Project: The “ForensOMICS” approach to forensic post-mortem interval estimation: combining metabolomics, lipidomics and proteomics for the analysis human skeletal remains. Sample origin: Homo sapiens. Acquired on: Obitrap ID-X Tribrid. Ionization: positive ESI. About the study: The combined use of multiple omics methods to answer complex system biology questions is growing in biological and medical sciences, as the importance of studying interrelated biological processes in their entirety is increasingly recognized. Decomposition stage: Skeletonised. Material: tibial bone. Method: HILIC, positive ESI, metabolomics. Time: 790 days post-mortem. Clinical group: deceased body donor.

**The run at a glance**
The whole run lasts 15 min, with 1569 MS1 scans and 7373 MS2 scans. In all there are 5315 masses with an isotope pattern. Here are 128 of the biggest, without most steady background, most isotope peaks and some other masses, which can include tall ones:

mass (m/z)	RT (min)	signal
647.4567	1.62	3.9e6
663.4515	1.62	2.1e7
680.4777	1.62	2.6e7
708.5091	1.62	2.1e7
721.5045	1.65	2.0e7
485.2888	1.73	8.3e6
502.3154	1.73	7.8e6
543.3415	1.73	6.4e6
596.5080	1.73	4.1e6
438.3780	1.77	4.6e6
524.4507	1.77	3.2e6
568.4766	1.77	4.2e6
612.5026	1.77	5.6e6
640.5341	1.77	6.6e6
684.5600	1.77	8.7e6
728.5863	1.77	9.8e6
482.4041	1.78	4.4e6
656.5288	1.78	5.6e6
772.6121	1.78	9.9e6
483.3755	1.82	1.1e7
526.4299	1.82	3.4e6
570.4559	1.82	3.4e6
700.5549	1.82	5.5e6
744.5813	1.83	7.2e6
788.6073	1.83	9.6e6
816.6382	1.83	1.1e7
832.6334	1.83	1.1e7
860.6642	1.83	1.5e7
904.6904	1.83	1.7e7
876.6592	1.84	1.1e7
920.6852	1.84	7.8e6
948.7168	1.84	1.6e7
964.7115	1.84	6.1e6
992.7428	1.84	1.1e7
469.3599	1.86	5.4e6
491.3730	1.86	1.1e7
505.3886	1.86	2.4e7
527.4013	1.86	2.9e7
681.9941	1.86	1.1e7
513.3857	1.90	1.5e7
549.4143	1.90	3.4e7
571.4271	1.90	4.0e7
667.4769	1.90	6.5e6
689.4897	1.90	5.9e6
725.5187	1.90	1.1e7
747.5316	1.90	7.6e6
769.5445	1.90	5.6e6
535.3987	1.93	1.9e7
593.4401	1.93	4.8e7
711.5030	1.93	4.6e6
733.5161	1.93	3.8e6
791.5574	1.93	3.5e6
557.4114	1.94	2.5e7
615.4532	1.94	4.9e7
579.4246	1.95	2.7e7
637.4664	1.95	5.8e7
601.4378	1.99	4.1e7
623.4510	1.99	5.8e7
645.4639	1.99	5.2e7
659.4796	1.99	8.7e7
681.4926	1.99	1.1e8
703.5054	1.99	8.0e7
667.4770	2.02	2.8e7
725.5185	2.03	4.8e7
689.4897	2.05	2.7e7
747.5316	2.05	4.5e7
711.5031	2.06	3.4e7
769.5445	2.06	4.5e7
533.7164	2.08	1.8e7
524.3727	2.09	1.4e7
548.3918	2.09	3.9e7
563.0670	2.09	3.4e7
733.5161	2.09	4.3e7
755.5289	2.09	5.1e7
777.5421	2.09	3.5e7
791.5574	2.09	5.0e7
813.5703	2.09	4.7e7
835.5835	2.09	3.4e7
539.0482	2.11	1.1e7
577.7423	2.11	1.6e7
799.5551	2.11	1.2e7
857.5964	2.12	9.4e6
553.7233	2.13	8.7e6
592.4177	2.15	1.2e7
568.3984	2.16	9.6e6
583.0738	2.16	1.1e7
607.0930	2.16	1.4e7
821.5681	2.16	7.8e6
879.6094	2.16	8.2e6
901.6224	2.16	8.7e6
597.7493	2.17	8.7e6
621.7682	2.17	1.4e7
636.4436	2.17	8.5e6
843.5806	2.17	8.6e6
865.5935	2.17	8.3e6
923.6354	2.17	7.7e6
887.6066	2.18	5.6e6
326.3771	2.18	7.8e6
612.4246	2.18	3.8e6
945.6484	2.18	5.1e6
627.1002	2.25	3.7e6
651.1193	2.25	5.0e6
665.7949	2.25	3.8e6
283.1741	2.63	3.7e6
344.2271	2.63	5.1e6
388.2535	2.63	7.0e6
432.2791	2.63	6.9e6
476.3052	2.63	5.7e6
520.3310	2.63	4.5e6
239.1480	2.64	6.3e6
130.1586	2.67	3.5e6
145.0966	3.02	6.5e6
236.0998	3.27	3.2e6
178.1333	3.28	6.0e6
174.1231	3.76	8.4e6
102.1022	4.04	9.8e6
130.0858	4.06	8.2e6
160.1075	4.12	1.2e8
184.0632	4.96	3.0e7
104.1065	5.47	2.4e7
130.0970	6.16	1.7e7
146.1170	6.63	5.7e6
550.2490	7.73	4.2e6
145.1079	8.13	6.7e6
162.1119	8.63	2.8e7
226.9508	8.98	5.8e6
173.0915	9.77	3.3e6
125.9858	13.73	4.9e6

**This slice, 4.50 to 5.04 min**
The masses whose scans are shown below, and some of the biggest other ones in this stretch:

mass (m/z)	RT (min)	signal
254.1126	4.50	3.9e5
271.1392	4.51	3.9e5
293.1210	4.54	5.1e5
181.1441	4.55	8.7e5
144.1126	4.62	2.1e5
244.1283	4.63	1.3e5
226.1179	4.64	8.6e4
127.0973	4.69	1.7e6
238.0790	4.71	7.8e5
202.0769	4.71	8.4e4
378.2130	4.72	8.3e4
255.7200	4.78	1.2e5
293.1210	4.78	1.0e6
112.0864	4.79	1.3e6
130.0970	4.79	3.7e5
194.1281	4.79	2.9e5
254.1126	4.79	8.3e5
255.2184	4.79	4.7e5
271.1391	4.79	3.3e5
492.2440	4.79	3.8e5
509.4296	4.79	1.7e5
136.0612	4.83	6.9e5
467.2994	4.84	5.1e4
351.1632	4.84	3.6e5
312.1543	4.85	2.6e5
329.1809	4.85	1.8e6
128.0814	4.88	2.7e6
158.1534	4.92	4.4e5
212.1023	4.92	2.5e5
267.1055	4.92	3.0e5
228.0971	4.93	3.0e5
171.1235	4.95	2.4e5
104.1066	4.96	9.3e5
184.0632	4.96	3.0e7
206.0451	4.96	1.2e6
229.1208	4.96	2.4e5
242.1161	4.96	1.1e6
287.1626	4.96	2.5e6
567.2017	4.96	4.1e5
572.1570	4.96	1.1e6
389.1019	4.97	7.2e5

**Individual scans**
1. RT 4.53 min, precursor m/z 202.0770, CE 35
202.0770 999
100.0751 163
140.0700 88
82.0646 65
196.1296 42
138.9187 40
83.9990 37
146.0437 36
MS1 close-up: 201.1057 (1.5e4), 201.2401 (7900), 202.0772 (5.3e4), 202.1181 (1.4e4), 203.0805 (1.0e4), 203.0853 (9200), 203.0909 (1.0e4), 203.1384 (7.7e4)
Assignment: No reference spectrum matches. No confident formula.

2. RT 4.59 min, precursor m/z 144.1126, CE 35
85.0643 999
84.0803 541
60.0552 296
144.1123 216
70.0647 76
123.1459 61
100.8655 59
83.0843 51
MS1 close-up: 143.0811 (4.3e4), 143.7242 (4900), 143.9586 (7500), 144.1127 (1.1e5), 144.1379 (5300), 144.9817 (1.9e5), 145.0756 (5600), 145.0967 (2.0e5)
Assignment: Ion C6H14N3O+, likely [M+H]+ of C6H13N3O; structure open.
Assigned peaks:
- m/z 144.1123 precursor
- m/z 85.0643 C5H9O+ (CH5N3 lost)
- m/z 84.0803 C5H10N+ (CH4N2O lost)
- m/z 70.0647 C4H8N+ (C2H6N2O lost)
Ranked candidates for C6H13N3O [M+H]+:
- 2-(4-oxopentyl)guanidine, CC(=O)CCCN=C(N)N, p=28%
- not listed, p=72%

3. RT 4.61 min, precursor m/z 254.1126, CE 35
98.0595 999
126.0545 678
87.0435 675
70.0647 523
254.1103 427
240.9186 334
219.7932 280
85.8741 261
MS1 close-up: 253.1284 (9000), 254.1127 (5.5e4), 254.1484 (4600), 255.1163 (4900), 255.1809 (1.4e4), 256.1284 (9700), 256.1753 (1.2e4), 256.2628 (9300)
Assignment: Composition C11H16N3O4+; not identified further.
Assigned peaks:
- m/z 254.1103 precursor
- m/z 126.0545 C6H8NO2+ (C5H8N2O2 lost)
- m/z 98.0595 C5H8NO+ (C6H8N2O3 lost)
- m/z 87.0435 C4H7O2+ (C7H9N3O2 lost)
- m/z 70.0647 C4H8N+ (C7H8N2O4 lost)

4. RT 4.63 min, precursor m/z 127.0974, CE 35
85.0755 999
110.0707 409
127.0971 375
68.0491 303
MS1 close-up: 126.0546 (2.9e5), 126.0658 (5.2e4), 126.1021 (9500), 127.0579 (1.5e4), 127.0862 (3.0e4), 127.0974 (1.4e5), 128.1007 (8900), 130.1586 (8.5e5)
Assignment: Ion C5H11N4+, likely [M+H]+ of C5H10N4; structure open. Class: Organonitrogen compounds.
Assigned peaks:
- m/z 127.0971 precursor
- m/z 110.0707 C5H8N3+ (NH3 lost)
- m/z 85.0755 C4H9N2+ (CH2N2 lost)
- m/z 68.0491 C4H6N+ (CH5N3 lost)
Ranked candidates for C5H10N4 [M+H]+:
- 2-(3-cyanopropyl)guanidine, N#CCCCN=C(N)N, p=49%
- 5,6-dihydro-1H-pyridazine-2-carboximidamide, N=C(N)N1C=CCCN1, p=4%
- not listed, p=47%

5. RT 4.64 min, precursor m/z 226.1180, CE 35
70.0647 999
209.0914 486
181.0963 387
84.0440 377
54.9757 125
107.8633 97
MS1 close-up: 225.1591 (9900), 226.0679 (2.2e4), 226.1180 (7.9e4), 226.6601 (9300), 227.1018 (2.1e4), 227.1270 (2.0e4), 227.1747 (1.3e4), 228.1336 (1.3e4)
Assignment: Ion C10H16N3O3+, likely [M+H]+ of C10H15N3O3; structure open.
Assigned peaks:
- m/z 209.0914 C10H13N2O3+ (NH3 lost)
- m/z 181.0963 C9H13N2O2+ (CH3NO lost)
- m/z 84.0440 C4H6NO+ (C6H10N2O2 lost)
- m/z 70.0647 C4H8N+ (C6H8N2O3 lost)
Ranked candidates for C10H15N3O3 [M+H]+:
- NC(=O)CCC1NC(=O)C2CCCN2C1=O (in silico), p=20%
- NC(=O)C1CCC(=O)N2CCCC2C(=O)N1, p=4%
- NC(=O)C1CCCN1C(=O)C1CCC(=O)N1, p=3%
- not listed, p=73%

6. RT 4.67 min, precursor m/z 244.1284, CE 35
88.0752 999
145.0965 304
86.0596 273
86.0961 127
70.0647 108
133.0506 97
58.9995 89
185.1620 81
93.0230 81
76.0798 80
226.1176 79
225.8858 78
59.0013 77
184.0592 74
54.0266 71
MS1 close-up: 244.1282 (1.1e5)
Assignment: Composition C10H18N3O4+; not identified further.
Assigned peaks:
- m/z 226.1176 C10H16N3O3+ (H2O lost)
- m/z 184.0592 C8H10NO4+ (C2H8N2 lost)
- m/z 145.0965 C6H13N2O2+ (C4H5NO2 lost)
- m/z 88.0752 C4H10NO+ (C6H8N2O3 lost)
- m/z 86.0961 C5H12N+ (C5H6N2O4 lost)
- m/z 86.0596 C4H8NO+ (C6H10N2O3 lost)
- m/z 70.0647 C4H8N+ (C6H10N2O4 lost)
Ranked candidates for C10H17N3O4 [M+H]+:
- CC(=O)NCC(=O)NCC(=O)N1CCOCC1 (in silico), p=14%
- not listed, p=86%

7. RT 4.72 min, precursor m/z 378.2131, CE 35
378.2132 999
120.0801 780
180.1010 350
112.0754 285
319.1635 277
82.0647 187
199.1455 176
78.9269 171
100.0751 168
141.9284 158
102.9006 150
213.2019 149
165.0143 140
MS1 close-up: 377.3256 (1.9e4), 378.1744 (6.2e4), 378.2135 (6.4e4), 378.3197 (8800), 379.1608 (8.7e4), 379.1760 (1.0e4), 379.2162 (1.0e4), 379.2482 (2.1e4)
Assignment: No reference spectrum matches. No confident formula. The spectrum may be mixed.

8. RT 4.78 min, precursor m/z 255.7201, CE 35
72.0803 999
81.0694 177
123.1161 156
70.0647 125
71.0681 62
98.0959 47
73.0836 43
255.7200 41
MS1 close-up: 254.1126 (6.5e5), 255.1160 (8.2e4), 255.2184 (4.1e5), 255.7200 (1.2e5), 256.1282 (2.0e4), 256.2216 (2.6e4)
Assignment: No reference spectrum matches. No confident formula. The spectrum may be mixed.

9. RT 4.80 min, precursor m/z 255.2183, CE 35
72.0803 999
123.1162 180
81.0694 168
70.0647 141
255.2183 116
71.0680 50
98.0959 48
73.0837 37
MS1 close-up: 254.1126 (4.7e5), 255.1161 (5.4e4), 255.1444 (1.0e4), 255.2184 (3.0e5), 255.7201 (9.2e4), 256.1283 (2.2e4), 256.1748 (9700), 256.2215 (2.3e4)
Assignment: Likely multiply charged ion. Another ion of the same compound would help confirm this.

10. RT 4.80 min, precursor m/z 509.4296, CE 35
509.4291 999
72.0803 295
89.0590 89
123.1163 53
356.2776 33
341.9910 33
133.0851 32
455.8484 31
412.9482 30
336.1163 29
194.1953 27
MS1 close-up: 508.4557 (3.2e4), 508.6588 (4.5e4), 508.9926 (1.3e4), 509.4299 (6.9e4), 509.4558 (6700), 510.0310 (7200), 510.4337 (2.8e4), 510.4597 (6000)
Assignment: Ion C30H57N2O4+, likely [M+H]+ of C30H56N2O4; structure open.
Assigned peaks:
- m/z 509.4291 precursor
- m/z 356.2776 C20H38NO4+ (C10H19N lost)
- m/z 123.1163 C9H15+
- m/z 72.0803 C4H10N+
Ranked candidates for C30H56N2O4 [M+H]+:
- Bis(1,2,2,6,6-pentamethyl-4-piperidyl) sebacate, CN1C(C)(C)CC(OC(=O)CCCCCCCCC(=O)OC2CC(C)(C)N(C)C(C)(C)C2)CC1(C)C, p=27%
- CN1C(C)(C)CC(OC(=O)C(CCCCCCCC(=O)O)C2CC(C)(C)N(C)C(C)(C)C2)CC1(C)C, p=7%
- CN1C(C)(C)CC(OC(=O)CCC(CCCCCC(=O)O)C2CC(C)(C)N(C)C(C)(C)C2)CC1(C)C, p=5%
- CN1C(C)(C)CC(OC(=O)CCCCCCCCOC(=O)C2CC(C)(C)N(C)C(C)(C)C2)CC1(C)C, p=5%
- not listed, p=56%

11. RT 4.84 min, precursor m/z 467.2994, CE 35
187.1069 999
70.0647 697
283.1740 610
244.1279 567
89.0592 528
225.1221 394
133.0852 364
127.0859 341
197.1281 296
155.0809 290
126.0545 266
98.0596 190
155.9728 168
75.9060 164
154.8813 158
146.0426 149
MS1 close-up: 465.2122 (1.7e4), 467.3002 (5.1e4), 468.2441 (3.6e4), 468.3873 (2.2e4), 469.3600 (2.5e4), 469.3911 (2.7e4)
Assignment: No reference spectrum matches. No confident formula.

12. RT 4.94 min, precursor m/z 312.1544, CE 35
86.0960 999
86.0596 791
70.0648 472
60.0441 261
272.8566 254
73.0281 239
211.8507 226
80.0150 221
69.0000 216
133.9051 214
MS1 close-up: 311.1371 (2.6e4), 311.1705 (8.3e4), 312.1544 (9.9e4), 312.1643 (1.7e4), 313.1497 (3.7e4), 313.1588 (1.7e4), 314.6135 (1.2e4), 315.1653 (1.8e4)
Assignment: Best ion formula, uncertain: C14H22N3O5+.
Assigned peaks:
- m/z 86.0960 C5H12N+
- m/z 86.0596 C4H8NO+
- m/z 73.0281 C3H5O2+
- m/z 70.0648 C4H8N+
- m/z 60.0441 C2H6NO+

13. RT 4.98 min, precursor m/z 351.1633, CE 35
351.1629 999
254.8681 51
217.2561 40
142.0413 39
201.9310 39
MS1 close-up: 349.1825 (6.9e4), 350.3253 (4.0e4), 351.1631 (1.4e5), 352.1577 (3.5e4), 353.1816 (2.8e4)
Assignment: Composition C14H24N4NaO5+; not identified further. Another ion of the same compound would help confirm this.

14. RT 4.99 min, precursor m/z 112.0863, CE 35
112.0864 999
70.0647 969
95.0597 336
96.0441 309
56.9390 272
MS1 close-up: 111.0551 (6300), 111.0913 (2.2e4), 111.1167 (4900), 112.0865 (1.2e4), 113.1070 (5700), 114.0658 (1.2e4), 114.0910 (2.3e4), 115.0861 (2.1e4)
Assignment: Best ion formula, uncertain: C5H10N3+. Possibly formed in the source.
Assigned peaks:
- m/z 112.0864 precursor
- m/z 95.0597 C5H7N2+ (NH3 lost)
- m/z 70.0647 C4H8N+ (CH2N2 lost)

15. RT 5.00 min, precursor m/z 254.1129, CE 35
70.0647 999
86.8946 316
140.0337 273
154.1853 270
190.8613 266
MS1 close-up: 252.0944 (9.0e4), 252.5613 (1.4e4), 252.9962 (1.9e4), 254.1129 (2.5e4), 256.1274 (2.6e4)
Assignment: Composition C11H16N3O4+; not identified further. A better scan would help confirm this.
Assigned peaks:
- m/z 140.0337 C6H6NO3+ (C5H10N2O lost)
- m/z 70.0647 C4H8N+ (C7H8N2O4 lost)

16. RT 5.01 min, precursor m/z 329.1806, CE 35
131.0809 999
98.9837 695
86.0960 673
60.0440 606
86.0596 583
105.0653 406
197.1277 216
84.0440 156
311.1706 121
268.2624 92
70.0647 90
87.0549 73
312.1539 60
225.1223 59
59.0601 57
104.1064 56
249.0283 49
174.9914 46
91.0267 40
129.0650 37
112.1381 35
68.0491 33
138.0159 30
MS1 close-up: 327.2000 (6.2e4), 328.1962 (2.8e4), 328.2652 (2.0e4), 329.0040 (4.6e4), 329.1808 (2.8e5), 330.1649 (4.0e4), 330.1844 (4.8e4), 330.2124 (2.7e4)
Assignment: Ion C14H25N4O5+, likely [M+H]+ of C14H24N4O5; structure open.
Assigned peaks:
- m/z 312.1539 C14H22N3O5+ (NH3 lost)
- m/z 311.1706 C14H23N4O4+ (H2O lost)
- m/z 225.1223 C11H17N2O3+ (C3H8N2O2 lost)
- m/z 197.1277 C10H17N2O2+ (C4H8N2O3 lost)
- m/z 131.0809 C5H11N2O2+ (C9H14N2O3 lost)
- m/z 105.0653 C3H9N2O2+
- m/z 104.1064 C5H14NO+
- m/z 87.0549 C3H7N2O+
- m/z 86.0960 C5H12N+
- m/z 86.0596 C4H8NO+
- m/z 84.0440 C4H6NO+
- m/z 70.0647 C4H8N+
- m/z 60.0440 C2H6NO+
- m/z 59.0601 C2H7N2+

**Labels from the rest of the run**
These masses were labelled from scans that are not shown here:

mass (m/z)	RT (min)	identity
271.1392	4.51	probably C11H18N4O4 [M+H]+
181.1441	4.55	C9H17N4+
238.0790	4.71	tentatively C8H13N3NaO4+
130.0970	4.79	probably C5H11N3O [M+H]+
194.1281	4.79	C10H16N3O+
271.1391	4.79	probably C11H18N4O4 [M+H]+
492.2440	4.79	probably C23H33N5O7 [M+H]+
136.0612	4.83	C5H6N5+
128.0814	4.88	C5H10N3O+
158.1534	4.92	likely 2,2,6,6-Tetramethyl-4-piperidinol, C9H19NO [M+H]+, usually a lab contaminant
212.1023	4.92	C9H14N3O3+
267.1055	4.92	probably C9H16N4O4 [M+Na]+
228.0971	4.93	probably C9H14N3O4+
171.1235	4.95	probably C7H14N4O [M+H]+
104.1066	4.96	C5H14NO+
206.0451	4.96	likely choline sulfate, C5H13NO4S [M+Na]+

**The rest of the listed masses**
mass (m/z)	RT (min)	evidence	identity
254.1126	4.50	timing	probably [M+H-NH3]+ of the molecule that gives 271.1392 (C11H18N4O4)
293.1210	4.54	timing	probably [M+Na]+ of the molecule that gives 271.1392 (C11H18N4O4)
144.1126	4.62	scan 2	probably C6H13N3O [M+H]+
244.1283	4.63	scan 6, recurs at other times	C10H18N3O4+ (perhaps background, or a peak's tail)
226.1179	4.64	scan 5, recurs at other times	probably C10H15N3O3 [M+H]+ (perhaps background, or a peak's tail)
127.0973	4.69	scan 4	probably C5H10N4 [M+H]+
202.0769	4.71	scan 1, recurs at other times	unknown (perhaps background, or a peak's tail)
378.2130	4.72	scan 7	unknown
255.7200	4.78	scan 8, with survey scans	probably an isotope peak of 255.2184
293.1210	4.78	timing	probably [M+Na]+ of the molecule that gives 271.1391 (C11H18N4O4)
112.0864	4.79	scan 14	tentatively C5H10N3+
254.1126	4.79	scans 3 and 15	C11H16N3O4+
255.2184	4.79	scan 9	probably a multiply charged ion
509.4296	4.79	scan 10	probably C30H56N2O4 [M+H]+
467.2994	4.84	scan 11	unknown
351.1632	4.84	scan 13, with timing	probably [M+Na]+ of the molecule that gives 329.1809 (C14H24N4O5)
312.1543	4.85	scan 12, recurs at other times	tentatively C14H22N3O5+ (perhaps background, or a peak's tail)
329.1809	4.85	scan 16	probably C14H24N4O5 [M+H]+
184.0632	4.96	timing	probably [M+H]+ of the molecule that gives 206.0451 (likely choline sulfate)
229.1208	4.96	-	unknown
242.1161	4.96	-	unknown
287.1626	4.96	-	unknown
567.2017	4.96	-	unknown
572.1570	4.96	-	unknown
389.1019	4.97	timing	probably [2M+Na]+ of the molecule that gives 206.0451 (likely choline sulfate)

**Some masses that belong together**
- At 4.51 min, 3 masses probably come from one molecule, C11H18N4O4: 271.1392 [M+H]+, 293.1210 [M+Na]+ and 254.1126 [M+H-NH3]+.
- At 4.79 min, 2 masses probably come from one molecule, C11H18N4O4: 271.1391 [M+H]+ and 293.1210 [M+Na]+.
- At 4.85 min, 2 masses probably come from one molecule, C14H24N4O5: 329.1809 [M+H]+ and 351.1632 [M+Na]+.
- At 4.96 min, 3 masses probably come from one molecule, likely choline sulfate (C5H13NO4S): 206.0451 [M+Na]+, 184.0632 [M+H]+ and 389.1019 [2M+Na]+.